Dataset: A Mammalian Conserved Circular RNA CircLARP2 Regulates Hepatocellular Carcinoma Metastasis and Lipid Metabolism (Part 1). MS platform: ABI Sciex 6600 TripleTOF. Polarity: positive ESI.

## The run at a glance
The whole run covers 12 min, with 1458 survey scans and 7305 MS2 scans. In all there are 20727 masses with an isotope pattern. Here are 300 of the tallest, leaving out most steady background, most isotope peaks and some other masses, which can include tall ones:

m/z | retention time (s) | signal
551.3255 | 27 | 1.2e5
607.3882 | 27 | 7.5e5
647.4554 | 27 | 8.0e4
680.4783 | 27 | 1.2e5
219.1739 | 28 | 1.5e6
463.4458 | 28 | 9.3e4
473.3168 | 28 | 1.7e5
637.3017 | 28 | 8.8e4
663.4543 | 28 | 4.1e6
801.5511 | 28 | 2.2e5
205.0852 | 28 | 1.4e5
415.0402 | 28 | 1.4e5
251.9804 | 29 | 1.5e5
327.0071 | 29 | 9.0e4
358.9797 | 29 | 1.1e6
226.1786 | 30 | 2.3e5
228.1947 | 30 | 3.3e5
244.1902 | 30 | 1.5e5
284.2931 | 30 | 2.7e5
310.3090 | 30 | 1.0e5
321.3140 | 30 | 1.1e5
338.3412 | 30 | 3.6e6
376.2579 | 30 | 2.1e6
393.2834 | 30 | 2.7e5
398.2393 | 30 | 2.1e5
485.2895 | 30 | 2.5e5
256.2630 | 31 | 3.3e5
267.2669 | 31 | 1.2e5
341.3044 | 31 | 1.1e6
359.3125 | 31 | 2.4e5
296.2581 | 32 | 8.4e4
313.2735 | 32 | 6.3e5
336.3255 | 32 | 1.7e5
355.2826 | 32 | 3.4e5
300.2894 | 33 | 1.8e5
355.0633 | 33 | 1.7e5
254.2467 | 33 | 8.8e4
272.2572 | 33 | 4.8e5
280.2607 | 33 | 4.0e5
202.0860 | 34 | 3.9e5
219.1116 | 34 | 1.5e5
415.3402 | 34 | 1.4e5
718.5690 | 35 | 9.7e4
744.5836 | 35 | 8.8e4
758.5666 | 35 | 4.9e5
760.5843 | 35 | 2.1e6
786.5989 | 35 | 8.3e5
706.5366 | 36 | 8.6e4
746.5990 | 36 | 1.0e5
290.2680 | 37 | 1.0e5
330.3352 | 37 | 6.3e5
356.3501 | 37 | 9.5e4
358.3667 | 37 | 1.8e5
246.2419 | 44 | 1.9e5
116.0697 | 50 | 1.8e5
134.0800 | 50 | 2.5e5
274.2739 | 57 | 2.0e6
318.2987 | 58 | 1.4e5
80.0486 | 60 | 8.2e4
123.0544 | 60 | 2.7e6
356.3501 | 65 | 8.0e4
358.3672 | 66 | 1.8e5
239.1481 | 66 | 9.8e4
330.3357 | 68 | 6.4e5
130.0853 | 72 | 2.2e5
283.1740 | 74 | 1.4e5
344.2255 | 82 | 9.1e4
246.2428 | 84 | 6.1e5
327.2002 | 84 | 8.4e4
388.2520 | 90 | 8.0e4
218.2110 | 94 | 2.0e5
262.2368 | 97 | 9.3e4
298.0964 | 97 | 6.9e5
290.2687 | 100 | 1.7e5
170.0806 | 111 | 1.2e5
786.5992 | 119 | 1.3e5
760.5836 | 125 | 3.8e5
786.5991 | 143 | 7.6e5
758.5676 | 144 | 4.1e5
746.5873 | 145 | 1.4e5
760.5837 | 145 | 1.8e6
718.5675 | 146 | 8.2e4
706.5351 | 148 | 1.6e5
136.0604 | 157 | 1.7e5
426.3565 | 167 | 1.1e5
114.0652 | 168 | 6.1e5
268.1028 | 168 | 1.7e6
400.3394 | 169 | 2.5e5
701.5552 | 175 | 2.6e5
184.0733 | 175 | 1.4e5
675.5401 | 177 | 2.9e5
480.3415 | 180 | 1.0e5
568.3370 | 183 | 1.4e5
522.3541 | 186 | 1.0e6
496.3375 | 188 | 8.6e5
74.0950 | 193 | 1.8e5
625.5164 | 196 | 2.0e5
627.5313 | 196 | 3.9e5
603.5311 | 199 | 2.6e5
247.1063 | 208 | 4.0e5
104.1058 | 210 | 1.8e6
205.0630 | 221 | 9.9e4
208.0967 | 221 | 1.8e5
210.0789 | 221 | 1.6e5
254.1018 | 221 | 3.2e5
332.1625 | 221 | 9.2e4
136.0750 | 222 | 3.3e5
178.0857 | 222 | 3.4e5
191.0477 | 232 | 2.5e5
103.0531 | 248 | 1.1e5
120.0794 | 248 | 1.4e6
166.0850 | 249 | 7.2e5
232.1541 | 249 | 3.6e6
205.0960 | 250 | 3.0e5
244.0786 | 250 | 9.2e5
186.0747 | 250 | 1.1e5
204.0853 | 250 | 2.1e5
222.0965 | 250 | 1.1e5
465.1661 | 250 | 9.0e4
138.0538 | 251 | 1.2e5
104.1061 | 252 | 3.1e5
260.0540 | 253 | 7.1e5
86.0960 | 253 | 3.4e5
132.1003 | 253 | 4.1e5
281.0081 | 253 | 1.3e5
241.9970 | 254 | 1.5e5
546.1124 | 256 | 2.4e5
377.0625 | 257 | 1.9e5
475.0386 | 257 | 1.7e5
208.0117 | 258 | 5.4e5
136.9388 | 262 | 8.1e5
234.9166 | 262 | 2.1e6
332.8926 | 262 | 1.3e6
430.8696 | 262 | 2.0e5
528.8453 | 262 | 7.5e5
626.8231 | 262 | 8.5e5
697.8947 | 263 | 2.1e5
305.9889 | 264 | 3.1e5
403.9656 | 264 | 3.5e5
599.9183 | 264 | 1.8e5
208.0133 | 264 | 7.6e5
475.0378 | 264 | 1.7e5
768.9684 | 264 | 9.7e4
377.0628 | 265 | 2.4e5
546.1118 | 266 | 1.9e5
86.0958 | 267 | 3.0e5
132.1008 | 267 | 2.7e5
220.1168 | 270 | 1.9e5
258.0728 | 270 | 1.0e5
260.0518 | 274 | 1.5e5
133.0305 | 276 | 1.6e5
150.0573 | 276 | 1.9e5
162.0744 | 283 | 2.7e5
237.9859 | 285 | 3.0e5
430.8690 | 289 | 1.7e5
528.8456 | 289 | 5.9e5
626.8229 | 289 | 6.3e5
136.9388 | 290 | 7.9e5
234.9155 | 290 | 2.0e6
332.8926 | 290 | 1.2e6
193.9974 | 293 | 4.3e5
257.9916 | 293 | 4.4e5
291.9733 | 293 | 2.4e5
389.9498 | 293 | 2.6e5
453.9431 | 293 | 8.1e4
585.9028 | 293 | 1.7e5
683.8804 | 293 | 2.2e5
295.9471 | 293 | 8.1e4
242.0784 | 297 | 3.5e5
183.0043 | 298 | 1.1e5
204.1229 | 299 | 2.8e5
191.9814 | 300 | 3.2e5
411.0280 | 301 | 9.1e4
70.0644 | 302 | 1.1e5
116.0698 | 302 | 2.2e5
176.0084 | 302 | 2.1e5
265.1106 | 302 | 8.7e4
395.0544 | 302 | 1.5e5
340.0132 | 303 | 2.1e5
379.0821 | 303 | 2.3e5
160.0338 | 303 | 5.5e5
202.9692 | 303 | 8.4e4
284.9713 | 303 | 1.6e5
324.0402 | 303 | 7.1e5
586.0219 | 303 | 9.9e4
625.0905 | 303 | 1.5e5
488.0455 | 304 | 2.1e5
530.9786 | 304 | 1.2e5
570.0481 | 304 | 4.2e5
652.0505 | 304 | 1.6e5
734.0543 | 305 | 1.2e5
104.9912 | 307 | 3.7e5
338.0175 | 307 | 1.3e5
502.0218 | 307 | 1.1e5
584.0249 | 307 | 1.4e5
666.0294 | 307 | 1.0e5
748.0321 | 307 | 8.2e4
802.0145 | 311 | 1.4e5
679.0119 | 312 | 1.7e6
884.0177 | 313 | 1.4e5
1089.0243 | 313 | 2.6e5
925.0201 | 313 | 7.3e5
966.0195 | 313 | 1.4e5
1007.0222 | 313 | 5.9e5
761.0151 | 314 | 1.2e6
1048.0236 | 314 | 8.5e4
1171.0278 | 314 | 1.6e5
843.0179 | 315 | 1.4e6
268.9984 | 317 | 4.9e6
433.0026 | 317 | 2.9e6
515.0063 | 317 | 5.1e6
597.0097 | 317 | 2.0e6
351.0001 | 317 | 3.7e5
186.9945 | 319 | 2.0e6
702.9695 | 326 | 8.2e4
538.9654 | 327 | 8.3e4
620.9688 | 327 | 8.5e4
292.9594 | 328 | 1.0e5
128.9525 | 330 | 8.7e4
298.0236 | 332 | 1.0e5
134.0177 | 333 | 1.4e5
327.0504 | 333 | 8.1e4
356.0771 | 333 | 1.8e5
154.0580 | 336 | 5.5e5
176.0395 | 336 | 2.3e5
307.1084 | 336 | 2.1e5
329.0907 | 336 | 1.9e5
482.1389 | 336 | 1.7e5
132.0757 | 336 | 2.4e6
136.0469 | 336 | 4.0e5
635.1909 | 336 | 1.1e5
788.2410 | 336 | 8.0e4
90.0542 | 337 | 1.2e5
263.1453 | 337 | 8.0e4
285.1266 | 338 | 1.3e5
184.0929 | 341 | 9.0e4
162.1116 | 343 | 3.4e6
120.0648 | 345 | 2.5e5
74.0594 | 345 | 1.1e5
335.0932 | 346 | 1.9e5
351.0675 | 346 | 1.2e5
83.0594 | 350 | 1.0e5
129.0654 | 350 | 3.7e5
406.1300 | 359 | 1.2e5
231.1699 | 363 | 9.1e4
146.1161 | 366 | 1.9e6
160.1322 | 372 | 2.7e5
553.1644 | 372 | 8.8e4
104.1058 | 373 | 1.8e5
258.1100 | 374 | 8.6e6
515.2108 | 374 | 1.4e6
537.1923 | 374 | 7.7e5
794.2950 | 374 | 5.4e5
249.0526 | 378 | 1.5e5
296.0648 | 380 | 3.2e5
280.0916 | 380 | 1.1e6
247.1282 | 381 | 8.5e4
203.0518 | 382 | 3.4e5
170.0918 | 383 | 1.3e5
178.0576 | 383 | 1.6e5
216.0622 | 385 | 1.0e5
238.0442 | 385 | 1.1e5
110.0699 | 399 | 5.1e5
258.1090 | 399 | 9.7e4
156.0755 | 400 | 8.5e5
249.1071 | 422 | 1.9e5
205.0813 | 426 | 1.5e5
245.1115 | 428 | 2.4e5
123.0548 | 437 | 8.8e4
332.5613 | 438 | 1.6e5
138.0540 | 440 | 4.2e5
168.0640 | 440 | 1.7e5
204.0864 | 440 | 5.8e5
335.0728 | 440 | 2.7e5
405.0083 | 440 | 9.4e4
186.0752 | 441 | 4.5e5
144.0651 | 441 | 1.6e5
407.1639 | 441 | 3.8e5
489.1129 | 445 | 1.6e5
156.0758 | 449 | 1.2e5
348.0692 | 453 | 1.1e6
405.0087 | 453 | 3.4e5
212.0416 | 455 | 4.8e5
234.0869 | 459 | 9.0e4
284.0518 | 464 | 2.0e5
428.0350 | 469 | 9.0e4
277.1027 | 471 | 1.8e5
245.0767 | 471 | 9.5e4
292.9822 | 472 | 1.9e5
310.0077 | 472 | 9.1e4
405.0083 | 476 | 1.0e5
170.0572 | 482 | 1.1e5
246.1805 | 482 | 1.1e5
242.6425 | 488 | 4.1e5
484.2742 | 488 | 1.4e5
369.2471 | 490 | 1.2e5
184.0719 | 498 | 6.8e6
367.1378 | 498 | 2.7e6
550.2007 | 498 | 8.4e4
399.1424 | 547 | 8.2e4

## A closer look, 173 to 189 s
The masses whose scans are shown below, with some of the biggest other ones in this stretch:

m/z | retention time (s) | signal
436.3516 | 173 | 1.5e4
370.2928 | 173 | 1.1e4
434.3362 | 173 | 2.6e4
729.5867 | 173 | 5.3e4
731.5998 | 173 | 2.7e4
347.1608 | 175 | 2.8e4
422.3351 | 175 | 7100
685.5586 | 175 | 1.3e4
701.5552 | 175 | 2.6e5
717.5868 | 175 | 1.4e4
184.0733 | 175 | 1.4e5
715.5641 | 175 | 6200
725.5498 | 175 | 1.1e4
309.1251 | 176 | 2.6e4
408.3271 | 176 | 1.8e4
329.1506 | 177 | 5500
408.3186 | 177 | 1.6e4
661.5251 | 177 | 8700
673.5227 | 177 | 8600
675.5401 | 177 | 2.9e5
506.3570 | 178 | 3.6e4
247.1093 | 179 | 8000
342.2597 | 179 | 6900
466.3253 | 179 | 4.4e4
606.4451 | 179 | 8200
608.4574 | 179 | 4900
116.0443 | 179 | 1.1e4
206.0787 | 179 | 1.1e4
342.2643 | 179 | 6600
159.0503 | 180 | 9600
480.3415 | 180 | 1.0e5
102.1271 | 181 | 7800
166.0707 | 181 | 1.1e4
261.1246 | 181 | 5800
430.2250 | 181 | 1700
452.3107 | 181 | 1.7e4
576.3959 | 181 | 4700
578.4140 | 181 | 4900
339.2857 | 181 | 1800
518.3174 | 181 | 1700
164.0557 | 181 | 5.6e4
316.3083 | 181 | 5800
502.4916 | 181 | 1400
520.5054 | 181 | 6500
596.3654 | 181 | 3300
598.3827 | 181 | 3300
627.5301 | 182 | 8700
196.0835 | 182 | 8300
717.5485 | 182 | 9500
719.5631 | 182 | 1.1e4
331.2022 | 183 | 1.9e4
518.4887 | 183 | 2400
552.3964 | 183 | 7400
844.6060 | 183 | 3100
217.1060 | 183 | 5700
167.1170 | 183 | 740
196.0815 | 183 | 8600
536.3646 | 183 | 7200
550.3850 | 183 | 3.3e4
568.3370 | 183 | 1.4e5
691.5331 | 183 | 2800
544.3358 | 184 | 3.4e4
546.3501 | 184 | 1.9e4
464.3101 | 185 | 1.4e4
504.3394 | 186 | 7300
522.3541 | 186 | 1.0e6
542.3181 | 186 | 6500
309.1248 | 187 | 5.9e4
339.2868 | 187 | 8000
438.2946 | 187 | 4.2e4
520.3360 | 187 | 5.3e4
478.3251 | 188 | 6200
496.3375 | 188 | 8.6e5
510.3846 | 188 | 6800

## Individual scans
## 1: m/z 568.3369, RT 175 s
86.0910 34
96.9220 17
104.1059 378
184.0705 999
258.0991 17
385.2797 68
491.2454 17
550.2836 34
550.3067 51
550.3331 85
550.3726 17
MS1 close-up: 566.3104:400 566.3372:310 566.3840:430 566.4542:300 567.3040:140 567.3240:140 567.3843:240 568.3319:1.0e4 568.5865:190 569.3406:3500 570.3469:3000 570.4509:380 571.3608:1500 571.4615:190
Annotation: Ion formula C30H51NO7P+; adduct and structure open. This scan alone may not settle the call.

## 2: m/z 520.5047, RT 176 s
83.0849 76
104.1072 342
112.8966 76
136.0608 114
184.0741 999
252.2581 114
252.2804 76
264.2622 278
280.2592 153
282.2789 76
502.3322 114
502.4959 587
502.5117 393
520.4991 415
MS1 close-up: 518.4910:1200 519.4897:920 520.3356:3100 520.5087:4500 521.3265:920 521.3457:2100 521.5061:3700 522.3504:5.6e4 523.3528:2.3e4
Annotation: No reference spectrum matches. Formula: undetermined. Losses from the precursor: H2O to 502.4959. By mass alone: 104.1072 C5H14NO+, 83.0849 C6H11+. Possible markers: 104.1072 (choline).

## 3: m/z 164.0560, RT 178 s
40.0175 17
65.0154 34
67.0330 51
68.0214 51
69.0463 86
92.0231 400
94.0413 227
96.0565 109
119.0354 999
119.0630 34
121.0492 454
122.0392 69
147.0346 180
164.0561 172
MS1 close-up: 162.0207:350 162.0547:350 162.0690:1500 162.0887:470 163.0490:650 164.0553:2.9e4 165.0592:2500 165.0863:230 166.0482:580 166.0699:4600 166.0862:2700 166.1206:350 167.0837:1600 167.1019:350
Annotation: Level 3: C6H5N5O | [M+H]+ | Pterin or isomer | N=c1nc(O)c2nccnc2[nH]1. Class: Organoheterocyclic compounds > Pteridines and derivatives.
Peak formulas, by exact mass:
  164.0561 = C6H6N5O+ precursor
  121.0492 = C5H5N4+ (loss of HNCO)
  119.0354 = C5H3N4+ (loss of CH3NO)
  96.0565 = C4H6N3+ (loss of C2N2O)
  92.0231 = C4H2N3+ (loss of C2H4N2O)

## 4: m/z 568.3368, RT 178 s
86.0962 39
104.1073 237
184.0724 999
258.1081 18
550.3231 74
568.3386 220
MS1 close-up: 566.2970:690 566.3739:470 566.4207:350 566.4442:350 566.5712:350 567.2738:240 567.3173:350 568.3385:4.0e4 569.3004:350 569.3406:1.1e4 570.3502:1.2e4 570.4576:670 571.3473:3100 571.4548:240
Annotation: lysophosphatidylcholine; LPC 22:6; C30H50NO7P; [M+H]+. Double-bond position and branching are not determined.
Peak formulas, by exact mass:
  568.3386 = C30H51NO7P+ precursor
  550.3231 = C30H49NO6P+ (loss of H2O)
  184.0724 = C5H15NO4P+
  104.1073 = C5H14NO+

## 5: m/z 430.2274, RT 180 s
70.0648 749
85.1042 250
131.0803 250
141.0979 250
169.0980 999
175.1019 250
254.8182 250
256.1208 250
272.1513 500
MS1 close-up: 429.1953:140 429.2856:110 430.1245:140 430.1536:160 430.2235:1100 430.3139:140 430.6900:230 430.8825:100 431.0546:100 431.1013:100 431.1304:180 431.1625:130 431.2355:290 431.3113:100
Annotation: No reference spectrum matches. Formula: undetermined. By mass alone: 131.0803 C5H11N2O2+, 70.0648 C4H8N+. Possible markers: 70.0648 (proline immonium). The spectrum may be mixed.

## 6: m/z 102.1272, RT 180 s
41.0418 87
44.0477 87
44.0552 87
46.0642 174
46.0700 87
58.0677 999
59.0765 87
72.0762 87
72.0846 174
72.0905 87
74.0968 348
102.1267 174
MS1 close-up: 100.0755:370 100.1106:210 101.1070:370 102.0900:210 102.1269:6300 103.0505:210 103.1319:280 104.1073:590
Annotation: Ion formula C6H16N+; adduct and structure open. This scan alone may not settle the call. Some main peaks are unassigned, so the spectrum may be mixed.

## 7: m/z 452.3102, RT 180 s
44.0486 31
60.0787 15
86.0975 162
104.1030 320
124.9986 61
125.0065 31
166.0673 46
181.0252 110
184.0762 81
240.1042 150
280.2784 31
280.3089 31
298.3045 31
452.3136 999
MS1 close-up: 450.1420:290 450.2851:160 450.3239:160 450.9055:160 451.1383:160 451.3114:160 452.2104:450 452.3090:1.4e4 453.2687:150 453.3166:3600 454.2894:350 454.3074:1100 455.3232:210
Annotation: Ion formula C22H47NO6P+; adduct and structure open.

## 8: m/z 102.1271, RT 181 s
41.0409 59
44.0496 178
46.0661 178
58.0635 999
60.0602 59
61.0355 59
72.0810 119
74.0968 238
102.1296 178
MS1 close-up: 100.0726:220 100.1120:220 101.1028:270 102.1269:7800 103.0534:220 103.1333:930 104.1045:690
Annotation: Ion formula C6H16N+; adduct and structure open. This scan alone may not settle the call. Some main peaks are unassigned, so the spectrum may be mixed.

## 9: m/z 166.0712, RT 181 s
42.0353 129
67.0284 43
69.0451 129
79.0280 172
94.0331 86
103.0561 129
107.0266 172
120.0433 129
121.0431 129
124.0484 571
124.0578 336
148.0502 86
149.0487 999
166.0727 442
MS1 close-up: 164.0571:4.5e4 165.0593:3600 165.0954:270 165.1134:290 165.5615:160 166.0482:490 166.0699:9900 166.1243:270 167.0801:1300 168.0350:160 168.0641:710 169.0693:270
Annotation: Ion formula C6H8N5O+; adduct and structure open. This scan alone may not settle the call. Some main peaks are unassigned, so the spectrum may be mixed.

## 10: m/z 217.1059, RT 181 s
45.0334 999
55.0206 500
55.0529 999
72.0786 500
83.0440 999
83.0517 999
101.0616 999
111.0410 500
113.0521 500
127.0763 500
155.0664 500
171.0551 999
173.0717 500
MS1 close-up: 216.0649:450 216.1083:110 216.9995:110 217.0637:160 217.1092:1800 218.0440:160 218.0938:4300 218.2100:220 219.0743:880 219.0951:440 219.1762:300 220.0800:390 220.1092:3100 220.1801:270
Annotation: Tentative composition C10H17O5+. Some main peaks are unassigned, so the spectrum may be mixed.

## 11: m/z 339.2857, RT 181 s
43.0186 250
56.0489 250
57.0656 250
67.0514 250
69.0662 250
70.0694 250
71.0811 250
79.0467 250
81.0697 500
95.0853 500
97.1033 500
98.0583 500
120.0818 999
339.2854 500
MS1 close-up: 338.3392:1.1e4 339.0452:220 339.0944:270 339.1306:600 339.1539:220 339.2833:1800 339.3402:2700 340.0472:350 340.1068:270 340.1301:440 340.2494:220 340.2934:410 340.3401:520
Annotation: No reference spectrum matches. Formula: undetermined. By mass alone: 95.0853 C7H11+, 81.0697 C6H9+, 56.0489 C3H6N+, 43.0186 C2H3O+. The spectrum may be mixed.

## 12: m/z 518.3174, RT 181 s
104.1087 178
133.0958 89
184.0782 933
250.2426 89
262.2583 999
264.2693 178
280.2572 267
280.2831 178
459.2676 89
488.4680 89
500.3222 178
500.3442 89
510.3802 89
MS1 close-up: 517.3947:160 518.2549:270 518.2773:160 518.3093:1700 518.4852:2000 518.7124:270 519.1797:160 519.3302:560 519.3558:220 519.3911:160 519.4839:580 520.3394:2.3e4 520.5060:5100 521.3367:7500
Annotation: Ion formula C24H50NNaO7P+; adduct and structure open. This ion alone may not settle the call.

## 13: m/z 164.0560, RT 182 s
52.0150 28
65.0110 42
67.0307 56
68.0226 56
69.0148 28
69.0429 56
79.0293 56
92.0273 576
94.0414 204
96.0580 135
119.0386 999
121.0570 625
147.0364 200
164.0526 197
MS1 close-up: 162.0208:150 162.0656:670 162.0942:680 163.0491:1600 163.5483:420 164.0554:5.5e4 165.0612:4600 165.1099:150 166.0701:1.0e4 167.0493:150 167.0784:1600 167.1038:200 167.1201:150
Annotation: Ion formula C6H6N5O+; adduct and structure open. This scan alone may not settle the call. Some main peaks are unassigned, so the spectrum may be mixed.

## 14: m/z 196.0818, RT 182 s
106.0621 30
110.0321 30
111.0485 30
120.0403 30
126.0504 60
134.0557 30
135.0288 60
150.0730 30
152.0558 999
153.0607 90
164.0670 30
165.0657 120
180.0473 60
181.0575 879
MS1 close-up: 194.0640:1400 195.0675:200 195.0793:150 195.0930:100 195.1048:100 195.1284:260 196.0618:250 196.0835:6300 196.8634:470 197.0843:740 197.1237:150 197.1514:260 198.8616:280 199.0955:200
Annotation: Likely formula C7H9N5O2 ([M+H]+, ion C7H10N5O2+). This scan alone may not settle the call. Estimated probability 0.74.
Peak formulas, by exact mass:
  152.0558 = C5H6N5O+ (loss of C2H4O)
  135.0288 = C5H3N4O+ (loss of C2H7NO)

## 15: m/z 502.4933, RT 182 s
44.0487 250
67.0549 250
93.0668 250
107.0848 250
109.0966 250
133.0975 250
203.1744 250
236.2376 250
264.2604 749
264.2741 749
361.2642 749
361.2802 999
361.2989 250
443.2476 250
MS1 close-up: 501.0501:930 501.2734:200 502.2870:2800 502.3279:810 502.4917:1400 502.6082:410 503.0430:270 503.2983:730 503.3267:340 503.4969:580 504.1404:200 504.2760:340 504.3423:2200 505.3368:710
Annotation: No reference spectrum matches. Formula: undetermined. By mass alone: 67.0549 C5H7+, 44.0487 C2H6N+. The spectrum may be mixed.

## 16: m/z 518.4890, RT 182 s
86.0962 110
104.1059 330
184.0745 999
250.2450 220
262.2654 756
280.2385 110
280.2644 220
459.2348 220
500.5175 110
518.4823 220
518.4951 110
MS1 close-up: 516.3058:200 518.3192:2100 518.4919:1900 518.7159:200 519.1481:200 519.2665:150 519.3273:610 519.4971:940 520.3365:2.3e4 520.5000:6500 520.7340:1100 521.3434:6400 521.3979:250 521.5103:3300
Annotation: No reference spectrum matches. Formula candidates: C34H64NO2+ 0.24. By mass alone: 104.1059 C5H14NO+, 86.0962 C5H12N+. Possible markers: 104.1059 (choline). The spectrum may be mixed.

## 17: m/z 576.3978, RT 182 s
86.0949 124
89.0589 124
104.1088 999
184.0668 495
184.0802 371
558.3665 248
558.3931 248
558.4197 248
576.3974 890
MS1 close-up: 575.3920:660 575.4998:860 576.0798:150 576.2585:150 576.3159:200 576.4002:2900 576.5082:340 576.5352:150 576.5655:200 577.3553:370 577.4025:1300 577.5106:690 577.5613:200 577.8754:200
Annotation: Tentatively the lipid LPC 22:2 (C30H58NO7P, [M+H]+).

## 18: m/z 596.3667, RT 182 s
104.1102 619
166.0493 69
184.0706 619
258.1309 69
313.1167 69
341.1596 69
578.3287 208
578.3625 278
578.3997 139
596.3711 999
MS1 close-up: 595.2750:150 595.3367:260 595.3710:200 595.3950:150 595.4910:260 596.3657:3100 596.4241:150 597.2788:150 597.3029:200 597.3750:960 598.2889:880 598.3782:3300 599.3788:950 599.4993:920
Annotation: Tentative composition C32H55NO7P+. This scan alone may not settle the call.

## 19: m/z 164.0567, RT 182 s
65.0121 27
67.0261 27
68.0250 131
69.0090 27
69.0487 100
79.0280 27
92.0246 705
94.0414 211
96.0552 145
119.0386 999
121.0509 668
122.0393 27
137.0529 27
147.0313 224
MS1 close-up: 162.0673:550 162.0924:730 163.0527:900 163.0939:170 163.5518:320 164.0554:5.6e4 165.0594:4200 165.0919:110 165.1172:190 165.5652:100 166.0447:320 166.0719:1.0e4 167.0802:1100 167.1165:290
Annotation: Best structure, with high confidence: Pterin, Nc1nc(O)c2nccnc2n1 (C6H5N5O, [M+H]+). Estimated probability 0.91. Likely class: Pteridines and derivatives.
Structure candidates for C6H5N5O [M+H]+, most likely first:
  Pterin, Nc1nc(O)c2nccnc2n1: 0.91
  2-imino-8-methylpurin-6-one, CC1=NC2=NC(N)=NC(=O)C2=N1: 0.03
  not listed: 0.06
Peak formulas, by exact mass:
  121.0509 = C5H5N4+ (loss of HNCO)
  96.0552 = C4H6N3+ (loss of C2N2O)
  92.0246 = C4H2N3+ (loss of C2H4N2O)

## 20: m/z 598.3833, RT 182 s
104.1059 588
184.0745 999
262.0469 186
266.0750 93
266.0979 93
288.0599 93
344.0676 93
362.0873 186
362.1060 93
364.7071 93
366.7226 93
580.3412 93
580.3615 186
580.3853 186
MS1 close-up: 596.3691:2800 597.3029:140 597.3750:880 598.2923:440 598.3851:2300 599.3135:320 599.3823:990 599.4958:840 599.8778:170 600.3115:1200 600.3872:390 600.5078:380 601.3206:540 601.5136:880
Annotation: Tentative composition C30H58NNaO7P+. Estimated probability 0.79. Likely class: Glycerophospholipids. This ion alone may not settle the call.
Peak formulas, by exact mass:
  266.0750 = C7H18NNaO6P+
  104.1059 = C5H14NO+

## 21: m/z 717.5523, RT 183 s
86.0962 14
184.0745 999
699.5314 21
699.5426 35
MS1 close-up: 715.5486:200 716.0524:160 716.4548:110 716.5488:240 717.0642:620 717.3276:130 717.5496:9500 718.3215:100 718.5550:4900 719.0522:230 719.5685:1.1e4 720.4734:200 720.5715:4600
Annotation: Tentative composition C39H78N2O7P+.

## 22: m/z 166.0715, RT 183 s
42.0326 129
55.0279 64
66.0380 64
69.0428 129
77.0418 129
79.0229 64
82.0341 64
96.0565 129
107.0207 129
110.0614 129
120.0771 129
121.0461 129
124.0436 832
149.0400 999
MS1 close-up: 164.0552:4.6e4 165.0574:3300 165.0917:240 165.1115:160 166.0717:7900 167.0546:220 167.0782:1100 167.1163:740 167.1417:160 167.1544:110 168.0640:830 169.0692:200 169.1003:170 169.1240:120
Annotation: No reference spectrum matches. Formula: undetermined. By mass alone: 55.0279 C2H3N2+, 42.0326 C2H4N+.

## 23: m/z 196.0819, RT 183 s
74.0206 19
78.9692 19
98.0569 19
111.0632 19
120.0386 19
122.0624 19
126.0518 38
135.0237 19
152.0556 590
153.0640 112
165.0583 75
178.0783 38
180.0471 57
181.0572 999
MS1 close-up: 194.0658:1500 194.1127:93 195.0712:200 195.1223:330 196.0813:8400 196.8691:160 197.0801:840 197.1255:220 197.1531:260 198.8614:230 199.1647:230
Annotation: Tentative composition C7H10N5O2+. This scan alone may not settle the call. Some main peaks are unassigned, so the spectrum may be mixed.

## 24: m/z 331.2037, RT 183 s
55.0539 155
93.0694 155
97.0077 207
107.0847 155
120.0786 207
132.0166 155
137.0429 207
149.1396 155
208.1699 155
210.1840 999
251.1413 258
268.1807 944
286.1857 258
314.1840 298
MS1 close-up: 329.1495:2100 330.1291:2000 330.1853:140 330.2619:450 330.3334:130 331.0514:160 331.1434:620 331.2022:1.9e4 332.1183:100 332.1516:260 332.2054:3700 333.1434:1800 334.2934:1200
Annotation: Ion formula C16H31N2O3S+; adduct and structure open. Estimated probability 0.94. Likely class: Carboxylic acids and derivatives. This scan alone may not settle the call.
Peak formulas, by exact mass:
  251.1413 = C10H23N2O3S+ (loss of C6H8)
  210.1840 = C13H24NO+
  208.1699 = C13H22NO+
  137.0429 = C8H9S+
  107.0847 = C8H11+
  93.0694 = C7H9+
  55.0539 = C4H7+

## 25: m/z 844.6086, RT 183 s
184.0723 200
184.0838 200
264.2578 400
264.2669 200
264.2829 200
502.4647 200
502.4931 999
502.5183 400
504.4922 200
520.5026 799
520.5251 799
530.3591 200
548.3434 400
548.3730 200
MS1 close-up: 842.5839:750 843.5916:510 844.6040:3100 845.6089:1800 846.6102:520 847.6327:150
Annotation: Tentatively the lipid Hex2Cer 34:1;O2 (C46H87NO13, [M+H-H2O]+). This scan alone may not settle the call. Estimated probability 0.65.
Peak formulas, by exact mass:
  548.3434 = C27H50NO10+
  502.4931 = C34H64NO+
  502.4647 = C33H60NO2+
  264.2669 = C18H34N+

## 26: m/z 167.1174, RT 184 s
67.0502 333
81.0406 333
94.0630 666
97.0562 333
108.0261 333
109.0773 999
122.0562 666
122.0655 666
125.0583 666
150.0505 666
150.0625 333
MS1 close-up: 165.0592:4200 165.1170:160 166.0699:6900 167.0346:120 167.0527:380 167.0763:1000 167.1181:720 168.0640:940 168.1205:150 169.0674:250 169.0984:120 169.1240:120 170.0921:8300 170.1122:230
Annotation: Ion formula C9H15N2O+; adduct and structure open. This scan alone may not settle the call. Some main peaks are unassigned, so the spectrum may be mixed. The spectrum may be mixed.

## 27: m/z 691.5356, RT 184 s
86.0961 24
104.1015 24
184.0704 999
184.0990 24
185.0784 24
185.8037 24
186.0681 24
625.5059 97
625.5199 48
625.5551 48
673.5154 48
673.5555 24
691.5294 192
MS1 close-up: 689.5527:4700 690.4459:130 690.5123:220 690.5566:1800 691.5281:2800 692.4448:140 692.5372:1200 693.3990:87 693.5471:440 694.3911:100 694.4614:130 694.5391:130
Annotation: Tentative composition C37H76N2O7P+. This scan alone may not settle the call.

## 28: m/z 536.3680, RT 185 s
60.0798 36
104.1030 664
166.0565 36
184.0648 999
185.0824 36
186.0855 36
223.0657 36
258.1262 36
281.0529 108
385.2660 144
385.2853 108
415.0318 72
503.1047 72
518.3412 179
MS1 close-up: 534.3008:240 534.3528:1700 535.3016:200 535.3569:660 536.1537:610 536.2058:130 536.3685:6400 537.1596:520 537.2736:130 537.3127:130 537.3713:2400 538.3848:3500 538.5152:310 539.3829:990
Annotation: Ion formula C27H55NO7P+; adduct and structure open. Estimated probability 0.98. Likely class: Glycerophospholipids. This scan alone may not settle the call.
Peak formulas, by exact mass:
  385.2853 = C22H42O3P+

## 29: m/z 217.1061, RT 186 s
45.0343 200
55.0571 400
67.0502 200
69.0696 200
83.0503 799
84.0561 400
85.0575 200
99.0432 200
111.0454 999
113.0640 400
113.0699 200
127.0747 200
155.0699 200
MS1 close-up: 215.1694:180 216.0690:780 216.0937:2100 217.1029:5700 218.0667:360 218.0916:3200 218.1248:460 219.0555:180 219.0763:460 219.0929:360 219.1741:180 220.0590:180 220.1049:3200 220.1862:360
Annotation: Tentative composition C10H17O5+. This scan alone may not settle the call.

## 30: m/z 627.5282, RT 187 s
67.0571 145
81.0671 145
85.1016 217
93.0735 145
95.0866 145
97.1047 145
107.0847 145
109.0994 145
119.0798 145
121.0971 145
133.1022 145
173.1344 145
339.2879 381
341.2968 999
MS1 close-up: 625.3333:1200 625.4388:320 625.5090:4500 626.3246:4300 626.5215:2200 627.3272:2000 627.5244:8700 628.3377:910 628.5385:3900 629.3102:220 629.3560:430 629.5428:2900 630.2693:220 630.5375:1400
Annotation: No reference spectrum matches. Formula: undetermined. By mass alone: 119.0798 C4H11N2O2+, 95.0866 C7H11+, 85.1016 C6H13+.

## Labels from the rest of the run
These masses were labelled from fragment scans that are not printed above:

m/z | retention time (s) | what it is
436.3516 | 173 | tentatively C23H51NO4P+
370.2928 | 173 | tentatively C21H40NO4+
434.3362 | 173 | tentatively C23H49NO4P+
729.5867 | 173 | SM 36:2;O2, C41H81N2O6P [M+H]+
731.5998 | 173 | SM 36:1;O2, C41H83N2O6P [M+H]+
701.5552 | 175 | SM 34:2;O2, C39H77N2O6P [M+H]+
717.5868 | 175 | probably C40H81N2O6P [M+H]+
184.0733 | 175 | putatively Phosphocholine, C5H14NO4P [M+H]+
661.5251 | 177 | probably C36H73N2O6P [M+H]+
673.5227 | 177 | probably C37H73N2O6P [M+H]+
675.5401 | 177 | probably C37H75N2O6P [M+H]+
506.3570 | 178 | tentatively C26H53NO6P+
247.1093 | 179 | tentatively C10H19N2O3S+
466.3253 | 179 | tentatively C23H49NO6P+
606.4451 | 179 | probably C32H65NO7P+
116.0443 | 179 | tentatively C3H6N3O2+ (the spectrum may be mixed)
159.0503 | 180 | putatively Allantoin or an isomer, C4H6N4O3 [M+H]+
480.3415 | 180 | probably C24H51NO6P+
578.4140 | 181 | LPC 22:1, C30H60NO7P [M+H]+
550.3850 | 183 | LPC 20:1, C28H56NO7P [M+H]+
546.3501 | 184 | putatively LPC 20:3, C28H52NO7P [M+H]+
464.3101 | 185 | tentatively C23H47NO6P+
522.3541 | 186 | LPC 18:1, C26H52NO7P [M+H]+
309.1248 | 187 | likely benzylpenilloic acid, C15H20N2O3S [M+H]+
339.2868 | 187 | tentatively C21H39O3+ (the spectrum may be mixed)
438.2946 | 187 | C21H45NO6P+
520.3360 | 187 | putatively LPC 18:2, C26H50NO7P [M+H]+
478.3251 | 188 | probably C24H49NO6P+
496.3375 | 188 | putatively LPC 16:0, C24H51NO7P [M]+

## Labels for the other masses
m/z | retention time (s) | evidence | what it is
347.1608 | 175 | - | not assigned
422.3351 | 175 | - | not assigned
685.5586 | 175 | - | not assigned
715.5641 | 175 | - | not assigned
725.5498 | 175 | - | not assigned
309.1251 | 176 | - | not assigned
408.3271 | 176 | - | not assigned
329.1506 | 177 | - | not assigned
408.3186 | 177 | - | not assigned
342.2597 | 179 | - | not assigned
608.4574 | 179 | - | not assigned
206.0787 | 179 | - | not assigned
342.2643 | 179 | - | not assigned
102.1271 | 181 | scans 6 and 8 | probably C6H16N+ (the spectrum may be mixed)
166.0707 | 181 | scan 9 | probably C6H8N5O+ (the spectrum may be mixed)
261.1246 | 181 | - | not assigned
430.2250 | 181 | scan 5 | not assigned
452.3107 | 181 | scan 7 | probably C22H47NO6P+
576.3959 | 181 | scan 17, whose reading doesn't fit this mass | not assigned
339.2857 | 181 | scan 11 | not assigned
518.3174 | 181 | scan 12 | probably C24H50NNaO7P+
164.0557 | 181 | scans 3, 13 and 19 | Pterin, C6H5N5O [M+H]+
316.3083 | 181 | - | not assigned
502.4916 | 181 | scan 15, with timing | probably an in-source fragment of the molecule that gives 844.6060 (tentatively Hex2Cer 34:1;O2)
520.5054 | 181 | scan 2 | not assigned
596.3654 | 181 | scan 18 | tentatively C32H55NO7P+
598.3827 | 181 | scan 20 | tentatively C30H58NNaO7P+
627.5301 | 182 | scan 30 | not assigned
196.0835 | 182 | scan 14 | probably C7H9N5O2 [M+H]+
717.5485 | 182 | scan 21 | tentatively C39H78N2O7P+
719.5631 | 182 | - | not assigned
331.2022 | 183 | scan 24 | probably C16H31N2O3S+
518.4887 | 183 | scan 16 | not assigned
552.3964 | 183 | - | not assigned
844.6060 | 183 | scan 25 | tentatively Hex2Cer 34:1;O2, C46H87NO13 [M+H-H2O]+
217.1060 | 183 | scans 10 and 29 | tentatively C10H17O5+ (the spectrum may be mixed)
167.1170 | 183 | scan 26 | probably C9H15N2O+ (the spectrum may be mixed)
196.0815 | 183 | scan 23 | tentatively C7H10N5O2+ (the spectrum may be mixed)
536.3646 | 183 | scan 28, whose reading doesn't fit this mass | not assigned
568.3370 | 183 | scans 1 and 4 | LPC 22:6, C30H50NO7P [M+H]+
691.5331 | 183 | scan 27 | tentatively C37H76N2O7P+
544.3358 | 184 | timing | probably [M+Na]+ of the molecule that gives 522.3541 (LPC 18:1)
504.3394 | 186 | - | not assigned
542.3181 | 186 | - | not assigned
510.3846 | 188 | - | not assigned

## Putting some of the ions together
- At 183 s, 2 masses probably come from one molecule, tentatively Hex2Cer 34:1;O2 (C46H87NO13): 844.6060 [M+H-H2O]+ and 502.4916 fragment.
- At 186 s, 2 masses probably come from one molecule, LPC 18:1 (C26H52NO7P): 522.3541 [M+H]+ and 544.3358 [M+Na]+.